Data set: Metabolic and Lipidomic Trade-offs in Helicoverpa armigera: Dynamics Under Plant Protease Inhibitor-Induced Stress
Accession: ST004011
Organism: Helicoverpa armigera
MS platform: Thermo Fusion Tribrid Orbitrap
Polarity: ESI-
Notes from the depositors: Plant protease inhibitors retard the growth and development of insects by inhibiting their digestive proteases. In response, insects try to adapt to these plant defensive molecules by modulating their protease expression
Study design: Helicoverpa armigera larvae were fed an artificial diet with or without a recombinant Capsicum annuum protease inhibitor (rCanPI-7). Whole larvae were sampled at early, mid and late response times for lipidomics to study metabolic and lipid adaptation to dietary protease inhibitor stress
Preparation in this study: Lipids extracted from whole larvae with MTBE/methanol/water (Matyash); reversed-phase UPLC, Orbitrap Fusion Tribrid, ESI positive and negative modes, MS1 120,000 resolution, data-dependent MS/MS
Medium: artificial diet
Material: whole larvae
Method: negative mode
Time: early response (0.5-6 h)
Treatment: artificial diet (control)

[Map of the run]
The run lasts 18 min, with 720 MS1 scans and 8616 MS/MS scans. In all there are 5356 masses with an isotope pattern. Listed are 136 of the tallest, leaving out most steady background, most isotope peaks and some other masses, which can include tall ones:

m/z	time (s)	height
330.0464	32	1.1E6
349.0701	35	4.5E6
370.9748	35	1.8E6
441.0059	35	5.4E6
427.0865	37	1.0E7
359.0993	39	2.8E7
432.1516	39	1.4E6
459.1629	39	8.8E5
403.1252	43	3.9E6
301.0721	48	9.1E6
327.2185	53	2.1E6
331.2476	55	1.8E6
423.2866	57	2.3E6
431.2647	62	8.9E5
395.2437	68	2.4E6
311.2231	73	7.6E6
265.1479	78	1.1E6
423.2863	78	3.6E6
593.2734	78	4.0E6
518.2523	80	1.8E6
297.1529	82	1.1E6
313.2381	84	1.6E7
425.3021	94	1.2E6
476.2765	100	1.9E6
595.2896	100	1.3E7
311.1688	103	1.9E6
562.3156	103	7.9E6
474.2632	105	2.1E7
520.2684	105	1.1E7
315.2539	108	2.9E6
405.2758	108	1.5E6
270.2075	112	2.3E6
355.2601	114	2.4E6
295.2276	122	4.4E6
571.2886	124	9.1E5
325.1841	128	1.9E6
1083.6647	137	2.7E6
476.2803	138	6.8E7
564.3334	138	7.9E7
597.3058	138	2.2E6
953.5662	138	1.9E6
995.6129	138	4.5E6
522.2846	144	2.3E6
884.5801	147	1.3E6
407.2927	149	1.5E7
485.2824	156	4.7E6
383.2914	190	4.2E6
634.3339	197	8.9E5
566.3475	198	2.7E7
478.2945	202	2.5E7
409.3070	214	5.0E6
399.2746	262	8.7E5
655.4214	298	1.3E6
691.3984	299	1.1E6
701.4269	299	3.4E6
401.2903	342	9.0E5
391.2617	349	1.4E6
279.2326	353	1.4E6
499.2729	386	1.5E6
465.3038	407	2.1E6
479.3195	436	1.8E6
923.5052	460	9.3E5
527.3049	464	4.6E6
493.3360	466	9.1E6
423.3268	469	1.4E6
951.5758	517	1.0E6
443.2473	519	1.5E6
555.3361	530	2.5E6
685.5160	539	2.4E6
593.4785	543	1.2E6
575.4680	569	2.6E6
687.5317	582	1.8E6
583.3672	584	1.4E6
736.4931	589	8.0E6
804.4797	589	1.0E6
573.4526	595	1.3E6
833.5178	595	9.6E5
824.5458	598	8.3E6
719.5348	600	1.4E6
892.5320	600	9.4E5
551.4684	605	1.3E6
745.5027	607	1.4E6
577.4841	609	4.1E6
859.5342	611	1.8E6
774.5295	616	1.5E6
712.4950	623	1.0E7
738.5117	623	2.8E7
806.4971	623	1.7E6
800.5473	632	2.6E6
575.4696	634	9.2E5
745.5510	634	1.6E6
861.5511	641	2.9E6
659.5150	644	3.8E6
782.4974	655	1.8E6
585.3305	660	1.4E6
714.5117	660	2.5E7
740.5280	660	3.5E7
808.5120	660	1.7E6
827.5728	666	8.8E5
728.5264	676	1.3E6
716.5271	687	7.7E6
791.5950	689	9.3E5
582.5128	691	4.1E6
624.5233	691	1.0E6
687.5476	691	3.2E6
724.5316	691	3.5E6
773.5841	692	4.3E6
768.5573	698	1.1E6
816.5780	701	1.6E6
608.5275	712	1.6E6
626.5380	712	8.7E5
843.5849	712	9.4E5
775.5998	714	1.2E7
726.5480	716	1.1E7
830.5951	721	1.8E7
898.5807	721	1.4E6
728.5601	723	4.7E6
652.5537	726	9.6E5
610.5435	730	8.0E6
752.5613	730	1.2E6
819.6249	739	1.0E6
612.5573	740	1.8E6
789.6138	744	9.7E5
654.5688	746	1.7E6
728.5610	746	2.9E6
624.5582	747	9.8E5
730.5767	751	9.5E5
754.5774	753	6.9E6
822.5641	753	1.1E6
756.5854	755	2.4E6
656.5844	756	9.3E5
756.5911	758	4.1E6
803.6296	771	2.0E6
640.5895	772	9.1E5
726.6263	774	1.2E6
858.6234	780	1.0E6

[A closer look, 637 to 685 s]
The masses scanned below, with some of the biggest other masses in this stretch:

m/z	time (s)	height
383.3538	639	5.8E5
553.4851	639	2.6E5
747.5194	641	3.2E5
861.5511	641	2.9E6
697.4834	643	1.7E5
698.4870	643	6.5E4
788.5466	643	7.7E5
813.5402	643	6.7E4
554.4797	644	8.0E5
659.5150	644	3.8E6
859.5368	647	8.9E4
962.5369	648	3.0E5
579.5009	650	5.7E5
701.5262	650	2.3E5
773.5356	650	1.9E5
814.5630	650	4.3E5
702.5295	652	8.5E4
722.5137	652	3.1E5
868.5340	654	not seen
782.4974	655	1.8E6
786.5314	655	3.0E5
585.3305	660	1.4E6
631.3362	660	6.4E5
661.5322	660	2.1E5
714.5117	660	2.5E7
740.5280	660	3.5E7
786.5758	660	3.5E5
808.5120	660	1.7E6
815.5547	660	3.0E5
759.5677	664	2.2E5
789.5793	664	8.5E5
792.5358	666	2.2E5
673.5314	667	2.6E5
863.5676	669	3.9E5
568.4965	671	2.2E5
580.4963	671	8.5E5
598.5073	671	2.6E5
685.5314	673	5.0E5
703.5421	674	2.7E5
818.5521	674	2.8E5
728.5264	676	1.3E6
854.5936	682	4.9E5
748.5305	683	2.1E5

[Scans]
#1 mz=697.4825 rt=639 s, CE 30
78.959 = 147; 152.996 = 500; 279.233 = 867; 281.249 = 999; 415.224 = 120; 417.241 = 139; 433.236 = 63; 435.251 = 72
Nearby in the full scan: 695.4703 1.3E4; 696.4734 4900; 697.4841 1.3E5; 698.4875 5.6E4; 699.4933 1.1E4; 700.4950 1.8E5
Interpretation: Level 3: PA 18:1_18:2 | C39H71O8P | [M-H]-.
Peak formulas, by exact mass: 78.959 O3P-; 152.996 C3H6O5P-; 279.233 C18H31O2-; 281.249 C18H33O2-; 415.224 C21H36O6P-; 417.241 C21H38O6P-; 433.236 C21H38O7P-; 435.251 C21H40O7P-

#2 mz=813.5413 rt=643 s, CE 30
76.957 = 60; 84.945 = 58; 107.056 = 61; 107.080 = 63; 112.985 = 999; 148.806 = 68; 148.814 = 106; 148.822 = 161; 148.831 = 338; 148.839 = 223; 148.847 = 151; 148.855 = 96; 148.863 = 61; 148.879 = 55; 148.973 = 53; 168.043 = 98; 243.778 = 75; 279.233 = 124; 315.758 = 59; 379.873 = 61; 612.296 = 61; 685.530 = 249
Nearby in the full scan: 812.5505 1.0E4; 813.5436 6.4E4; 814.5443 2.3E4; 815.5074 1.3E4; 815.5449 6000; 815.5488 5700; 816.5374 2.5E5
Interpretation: Ion formula probably C41H79N2NaO10P-. Another ion of the same compound would help confirm this. (p = 0.65).
Peak formulas, by exact mass: 112.985 C2H2NaO4-; 279.233 C18H31O2-

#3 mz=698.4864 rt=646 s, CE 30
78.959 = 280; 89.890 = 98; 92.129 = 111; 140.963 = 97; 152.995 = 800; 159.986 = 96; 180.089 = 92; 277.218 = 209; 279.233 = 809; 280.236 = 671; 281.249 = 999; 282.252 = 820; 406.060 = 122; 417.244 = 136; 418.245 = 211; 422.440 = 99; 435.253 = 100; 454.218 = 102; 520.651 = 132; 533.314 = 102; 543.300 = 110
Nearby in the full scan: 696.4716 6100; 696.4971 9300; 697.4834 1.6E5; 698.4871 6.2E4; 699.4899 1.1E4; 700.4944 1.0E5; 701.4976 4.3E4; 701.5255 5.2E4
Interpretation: Ion formula probably C36H67F3NO8-. Another ion of the same compound would help confirm this. (p = 0.66).
Peak formulas, by exact mass: 159.986 C2HF3NO4-; 180.089 C6H14NO5-; 281.249 C18H33O2-; 418.245 C20H36NO8-; 454.218 C21H33F3O7-•

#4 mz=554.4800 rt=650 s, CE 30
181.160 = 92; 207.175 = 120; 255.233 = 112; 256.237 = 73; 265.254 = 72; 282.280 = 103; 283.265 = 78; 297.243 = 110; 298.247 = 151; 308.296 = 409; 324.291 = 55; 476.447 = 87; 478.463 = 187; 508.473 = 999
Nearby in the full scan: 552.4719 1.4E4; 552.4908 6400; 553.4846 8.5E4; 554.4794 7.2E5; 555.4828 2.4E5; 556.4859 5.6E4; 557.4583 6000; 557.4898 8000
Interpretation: Composition C33H64NO5-; not identified further. (p = 1.00). Likely class: Sphingolipids.
Peak formulas, by exact mass: 181.160 C12H21O-; 207.175 C14H23O-; 255.233 C16H31O2-; 265.254 C18H33O-; 282.280 C18H36NO-; 283.265 C18H35O2-; 297.243 C18H33O3-; 308.296 C20H38NO-; 324.291 C20H38NO2-; 476.447 C31H58NO2-; 478.463 C31H60NO2-; 508.473 C32H62NO3-

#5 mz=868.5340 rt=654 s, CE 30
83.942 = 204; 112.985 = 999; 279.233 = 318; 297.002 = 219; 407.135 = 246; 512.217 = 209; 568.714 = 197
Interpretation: Composition C44H80NNaO12P-; not identified further. Another ion of the same compound would help confirm this. (p = 0.90).
Peak formulas, by exact mass: 112.985 C2H2NaO4-; 279.233 C18H31O2-; 512.217 C23H38NaO9P-•

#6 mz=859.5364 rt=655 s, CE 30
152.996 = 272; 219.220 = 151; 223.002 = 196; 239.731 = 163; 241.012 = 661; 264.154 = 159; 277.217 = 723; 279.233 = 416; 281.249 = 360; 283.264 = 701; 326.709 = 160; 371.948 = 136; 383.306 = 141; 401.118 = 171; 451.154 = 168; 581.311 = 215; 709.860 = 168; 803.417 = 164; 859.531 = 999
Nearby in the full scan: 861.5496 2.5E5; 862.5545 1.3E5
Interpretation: Lipid: PI 36:3 (C45H81O13P, [M-H]-). Sum composition; the individual chains are not resolved.
Peak formulas, by exact mass: 152.996 C3H6O5P-; 223.002 C6H8O7P-; 241.012 C6H10O8P-; 277.217 C18H29O2-; 279.233 C18H31O2-; 281.249 C18H33O2-; 283.264 C18H35O2-; 581.311 C27H50O11P-; 859.531 C45H80O13P- (precursor)

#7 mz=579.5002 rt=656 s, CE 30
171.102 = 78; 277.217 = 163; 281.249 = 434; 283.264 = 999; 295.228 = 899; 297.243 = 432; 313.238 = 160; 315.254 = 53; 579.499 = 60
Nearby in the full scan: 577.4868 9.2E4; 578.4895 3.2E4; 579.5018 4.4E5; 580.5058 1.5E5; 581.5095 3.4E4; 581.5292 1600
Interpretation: Ion formula probably C36H67O5-. (p = 0.68). Likely class: Fatty Acyls.
Peak formulas, by exact mass: 171.102 C9H15O3-; 277.217 C18H29O2-; 281.249 C18H33O2-; 283.264 C18H35O2-; 295.228 C18H31O3-; 297.243 C18H33O3-; 313.238 C18H33O4-; 315.254 C18H35O4-; 579.499 C36H67O5- (precursor)

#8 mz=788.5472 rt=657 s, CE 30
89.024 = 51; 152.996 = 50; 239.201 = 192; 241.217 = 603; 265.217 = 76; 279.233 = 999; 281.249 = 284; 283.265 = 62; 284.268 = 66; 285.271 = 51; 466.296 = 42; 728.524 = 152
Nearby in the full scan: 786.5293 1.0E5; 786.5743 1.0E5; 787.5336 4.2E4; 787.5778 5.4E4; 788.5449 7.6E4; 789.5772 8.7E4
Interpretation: Level 3: PC 15:0_18:2 | C41H78NO8P | [M+HCOO]-. Double-bond positions are not determined.
Peak formulas, by exact mass: 89.024 C3H5O3-; 152.996 C3H6O5P-; 239.201 C15H27O2-; 241.217 C15H29O2-; 265.217 C17H29O2-; 279.233 C18H31O2-; 281.249 C18H33O2-; 283.265 C18H35O2-; 466.296 C22H45NO7P-; 728.524 C40H75NO8P-

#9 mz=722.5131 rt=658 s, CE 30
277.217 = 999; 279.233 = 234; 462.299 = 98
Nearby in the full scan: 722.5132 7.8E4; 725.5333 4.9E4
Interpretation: Probably PE O-36:5, C41H74NO7P, as [M-H]-. (p = 0.84).
Peak formulas, by exact mass: 277.217 C18H29O2-; 279.233 C18H31O2-; 462.299 C23H45NO6P-

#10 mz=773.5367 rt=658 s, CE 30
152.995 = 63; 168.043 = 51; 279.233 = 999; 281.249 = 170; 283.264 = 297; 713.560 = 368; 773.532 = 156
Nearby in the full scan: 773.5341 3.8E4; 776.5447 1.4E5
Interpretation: Lipid: PG 36:2 (C42H79O10P, [M-H]-).
Peak formulas, by exact mass: 152.995 C3H6O5P-; 279.233 C18H31O2-; 281.249 C18H33O2-; 283.264 C18H35O2-; 773.532 C42H78O10P- (precursor)

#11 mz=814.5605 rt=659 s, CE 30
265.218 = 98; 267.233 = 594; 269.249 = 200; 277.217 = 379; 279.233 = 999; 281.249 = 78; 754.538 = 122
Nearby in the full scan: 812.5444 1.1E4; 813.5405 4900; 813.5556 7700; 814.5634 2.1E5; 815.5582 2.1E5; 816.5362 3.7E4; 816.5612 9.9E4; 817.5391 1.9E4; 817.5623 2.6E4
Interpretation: phosphatidylcholine; PC 35:3; C43H80NO8P; [M+HCOO]-.
Peak formulas, by exact mass: 265.218 C17H29O2-; 267.233 C17H31O2-; 269.249 C17H33O2-; 277.217 C18H29O2-; 279.233 C18H31O2-; 281.249 C18H33O2-; 754.538 C42H77NO8P-

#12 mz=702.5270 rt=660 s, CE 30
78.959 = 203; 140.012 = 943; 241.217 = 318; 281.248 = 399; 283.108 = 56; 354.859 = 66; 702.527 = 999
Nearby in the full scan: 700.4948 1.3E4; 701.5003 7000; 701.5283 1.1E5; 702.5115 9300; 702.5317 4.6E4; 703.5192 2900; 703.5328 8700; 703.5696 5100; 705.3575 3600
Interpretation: Ion formula probably C42H73NO5P-. Another ion of the same compound would help confirm this. (p = 0.59).
Peak formulas, by exact mass: 78.959 O3P-; 140.012 C2H7NO4P-; 241.217 C15H29O2-; 281.248 C18H33O2-; 702.527 C42H73NO5P- (precursor)

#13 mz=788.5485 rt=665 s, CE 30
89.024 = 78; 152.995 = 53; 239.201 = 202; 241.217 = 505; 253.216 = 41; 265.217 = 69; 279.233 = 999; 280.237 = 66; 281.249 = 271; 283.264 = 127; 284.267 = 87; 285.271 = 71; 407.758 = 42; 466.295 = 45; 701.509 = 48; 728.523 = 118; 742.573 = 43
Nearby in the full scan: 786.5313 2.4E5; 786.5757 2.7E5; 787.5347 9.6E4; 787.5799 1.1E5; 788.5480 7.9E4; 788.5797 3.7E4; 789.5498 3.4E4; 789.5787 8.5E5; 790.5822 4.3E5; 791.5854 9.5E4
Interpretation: Lipid: PC 33:2 (C41H78NO8P, [M+HCOO]-).
Peak formulas, by exact mass: 89.024 C3H5O3-; 152.995 C3H6O5P-; 239.201 C15H27O2-; 241.217 C15H29O2-; 253.216 C16H29O2-; 265.217 C17H29O2-; 279.233 C18H31O2-; 281.249 C18H33O2-; 283.264 C18H35O2-; 466.295 C22H45NO7P-; 728.523 C40H75NO8P-

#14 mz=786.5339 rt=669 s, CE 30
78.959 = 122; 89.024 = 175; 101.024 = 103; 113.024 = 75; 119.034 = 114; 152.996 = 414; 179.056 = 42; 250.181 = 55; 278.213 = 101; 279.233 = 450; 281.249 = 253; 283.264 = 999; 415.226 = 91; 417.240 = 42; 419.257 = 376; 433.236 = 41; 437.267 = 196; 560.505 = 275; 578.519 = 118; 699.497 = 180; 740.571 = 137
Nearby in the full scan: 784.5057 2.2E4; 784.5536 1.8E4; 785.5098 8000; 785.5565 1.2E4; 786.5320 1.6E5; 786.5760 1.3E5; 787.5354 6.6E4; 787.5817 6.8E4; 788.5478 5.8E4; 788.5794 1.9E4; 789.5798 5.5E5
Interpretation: PS 36:2, C42H78NO10P, [M-H]-; phosphatidylserine by its class-specific fragments.
Peak formulas, by exact mass: 78.959 O3P-; 89.024 C3H5O3-; 101.024 C4H5O3-; 113.024 C5H5O3-; 119.034 C4H7O4-; 152.996 C3H6O5P-; 179.056 C6H11O6-; 250.181 C15H24NO2-; 278.213 C17H28NO2-; 279.233 C18H31O2-; 281.249 C18H33O2-; 283.264 C18H35O2-; 417.240 C21H38O6P-; 433.236 C21H38O7P-; 437.267 C21H42O7P-; 560.505 C36H66NO3-; 699.497 C39H72O8P-

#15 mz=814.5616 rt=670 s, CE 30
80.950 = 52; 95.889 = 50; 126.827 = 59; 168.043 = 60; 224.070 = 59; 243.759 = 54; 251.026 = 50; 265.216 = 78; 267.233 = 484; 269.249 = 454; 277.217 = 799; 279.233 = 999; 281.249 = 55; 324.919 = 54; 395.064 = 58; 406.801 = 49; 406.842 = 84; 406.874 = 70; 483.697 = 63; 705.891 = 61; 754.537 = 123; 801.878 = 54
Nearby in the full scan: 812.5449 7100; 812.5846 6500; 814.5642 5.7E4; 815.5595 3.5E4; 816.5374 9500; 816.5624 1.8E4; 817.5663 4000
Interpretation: [M+HCOO]- of PC 35:3, C43H80NO8P (rule-based lipid annotation). Only the total of carbons and double bonds is known.
Peak formulas, by exact mass: 168.043 C4H11NO4P-; 224.070 C7H15NO5P-; 265.216 C17H29O2-; 267.233 C17H31O2-; 269.249 C17H33O2-; 277.217 C18H29O2-; 279.233 C18H31O2-; 281.249 C18H33O2-; 754.537 C42H77NO8P-

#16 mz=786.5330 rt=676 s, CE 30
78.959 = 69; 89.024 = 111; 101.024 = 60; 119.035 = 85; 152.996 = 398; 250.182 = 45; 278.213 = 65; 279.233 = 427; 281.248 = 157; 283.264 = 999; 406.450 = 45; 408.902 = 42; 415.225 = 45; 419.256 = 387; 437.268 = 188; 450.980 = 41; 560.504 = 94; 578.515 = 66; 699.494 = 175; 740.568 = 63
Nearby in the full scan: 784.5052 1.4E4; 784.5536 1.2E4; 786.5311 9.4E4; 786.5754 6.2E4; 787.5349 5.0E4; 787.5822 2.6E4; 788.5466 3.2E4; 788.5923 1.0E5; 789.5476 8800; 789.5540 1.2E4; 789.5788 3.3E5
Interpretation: Level 3: PS 36:2 | C42H78NO10P | [M-H]-. Only the total of carbons and double bonds is known.
Peak formulas, by exact mass: 78.959 O3P-; 89.024 C3H5O3-; 101.024 C4H5O3-; 119.035 C4H7O4-; 152.996 C3H6O5P-; 250.182 C15H24NO2-; 278.213 C17H28NO2-; 279.233 C18H31O2-; 281.248 C18H33O2-; 283.264 C18H35O2-; 415.225 C21H36O6P-; 419.256 C21H40O6P-; 437.268 C21H42O7P-; 560.504 C36H66NO3-; 578.515 C36H68NO4-; 699.494 C39H72O8P-

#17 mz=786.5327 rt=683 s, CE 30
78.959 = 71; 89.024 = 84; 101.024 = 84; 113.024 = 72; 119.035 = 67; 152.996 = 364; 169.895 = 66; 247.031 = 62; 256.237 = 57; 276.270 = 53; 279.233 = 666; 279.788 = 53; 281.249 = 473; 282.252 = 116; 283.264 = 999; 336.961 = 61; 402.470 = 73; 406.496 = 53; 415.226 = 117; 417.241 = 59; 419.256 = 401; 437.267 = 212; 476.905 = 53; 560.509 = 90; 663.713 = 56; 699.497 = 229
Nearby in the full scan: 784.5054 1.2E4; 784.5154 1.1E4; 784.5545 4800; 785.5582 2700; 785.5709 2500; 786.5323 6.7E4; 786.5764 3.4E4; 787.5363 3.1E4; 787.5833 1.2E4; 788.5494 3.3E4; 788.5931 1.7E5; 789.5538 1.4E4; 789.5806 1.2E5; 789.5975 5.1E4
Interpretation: Fragments are those of a phosphatidylserine. Mass fits PS 36:2, C42H78NO10P, as [M-H]-.
Peak formulas, by exact mass: 78.959 O3P-; 89.024 C3H5O3-; 101.024 C4H5O3-; 113.024 C5H5O3-; 119.035 C4H7O4-; 152.996 C3H6O5P-; 276.270 C19H34N-; 279.233 C18H31O2-; 281.249 C18H33O2-; 283.264 C18H35O2-; 419.256 C21H40O6P-; 437.267 C21H42O7P-; 699.497 C39H72O8P-

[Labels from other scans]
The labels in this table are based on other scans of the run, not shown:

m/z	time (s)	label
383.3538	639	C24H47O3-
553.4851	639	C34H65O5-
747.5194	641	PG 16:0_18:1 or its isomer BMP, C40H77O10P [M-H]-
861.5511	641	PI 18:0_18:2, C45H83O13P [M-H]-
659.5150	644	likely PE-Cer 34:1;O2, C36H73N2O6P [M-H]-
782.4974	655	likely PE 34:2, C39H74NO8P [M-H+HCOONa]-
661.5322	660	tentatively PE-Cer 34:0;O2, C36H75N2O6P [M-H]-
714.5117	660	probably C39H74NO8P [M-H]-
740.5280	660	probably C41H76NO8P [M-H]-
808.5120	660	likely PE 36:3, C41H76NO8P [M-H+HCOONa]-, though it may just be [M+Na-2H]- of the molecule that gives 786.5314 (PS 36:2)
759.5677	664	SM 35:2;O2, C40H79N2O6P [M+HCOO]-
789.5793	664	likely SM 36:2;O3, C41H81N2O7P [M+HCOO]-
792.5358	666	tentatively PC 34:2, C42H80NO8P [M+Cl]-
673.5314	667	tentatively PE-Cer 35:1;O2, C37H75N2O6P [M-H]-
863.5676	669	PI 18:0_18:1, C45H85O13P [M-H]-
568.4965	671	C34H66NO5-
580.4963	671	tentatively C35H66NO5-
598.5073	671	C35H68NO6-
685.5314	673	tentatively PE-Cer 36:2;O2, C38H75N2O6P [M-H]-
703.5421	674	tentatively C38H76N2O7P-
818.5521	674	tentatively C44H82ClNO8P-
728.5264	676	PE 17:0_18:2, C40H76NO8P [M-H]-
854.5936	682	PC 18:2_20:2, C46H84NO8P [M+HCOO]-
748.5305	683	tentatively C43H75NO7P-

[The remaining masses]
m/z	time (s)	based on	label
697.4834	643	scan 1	PA 18:1_18:2, C39H71O8P [M-H]-
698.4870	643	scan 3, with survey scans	probably an isotope peak of 697.4834, and not the ion that its scan alone suggests
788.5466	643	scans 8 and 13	PC 15:0_18:2, C41H78NO8P [M+HCOO]-
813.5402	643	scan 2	tentatively C41H79N2NaO10P-
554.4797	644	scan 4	C33H64NO5-
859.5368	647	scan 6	PI 36:3, C45H81O13P [M-H]-
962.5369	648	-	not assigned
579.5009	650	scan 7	tentatively C36H67O5-
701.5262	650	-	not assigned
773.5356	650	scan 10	PG 36:2 or its isomer BMP, C42H79O10P [M-H]-
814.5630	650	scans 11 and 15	PC 35:3, C43H80NO8P [M+HCOO]-
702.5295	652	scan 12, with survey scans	probably an isotope peak of 701.5262, and not the ion that its scan alone suggests
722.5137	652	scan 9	likely PE O-36:5, C41H74NO7P [M-H]-
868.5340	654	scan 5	probably C44H80NNaO12P- (not in the survey scan, so doubtful)
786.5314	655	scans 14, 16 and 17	PS 36:2, C42H78NO10P [M-H]-
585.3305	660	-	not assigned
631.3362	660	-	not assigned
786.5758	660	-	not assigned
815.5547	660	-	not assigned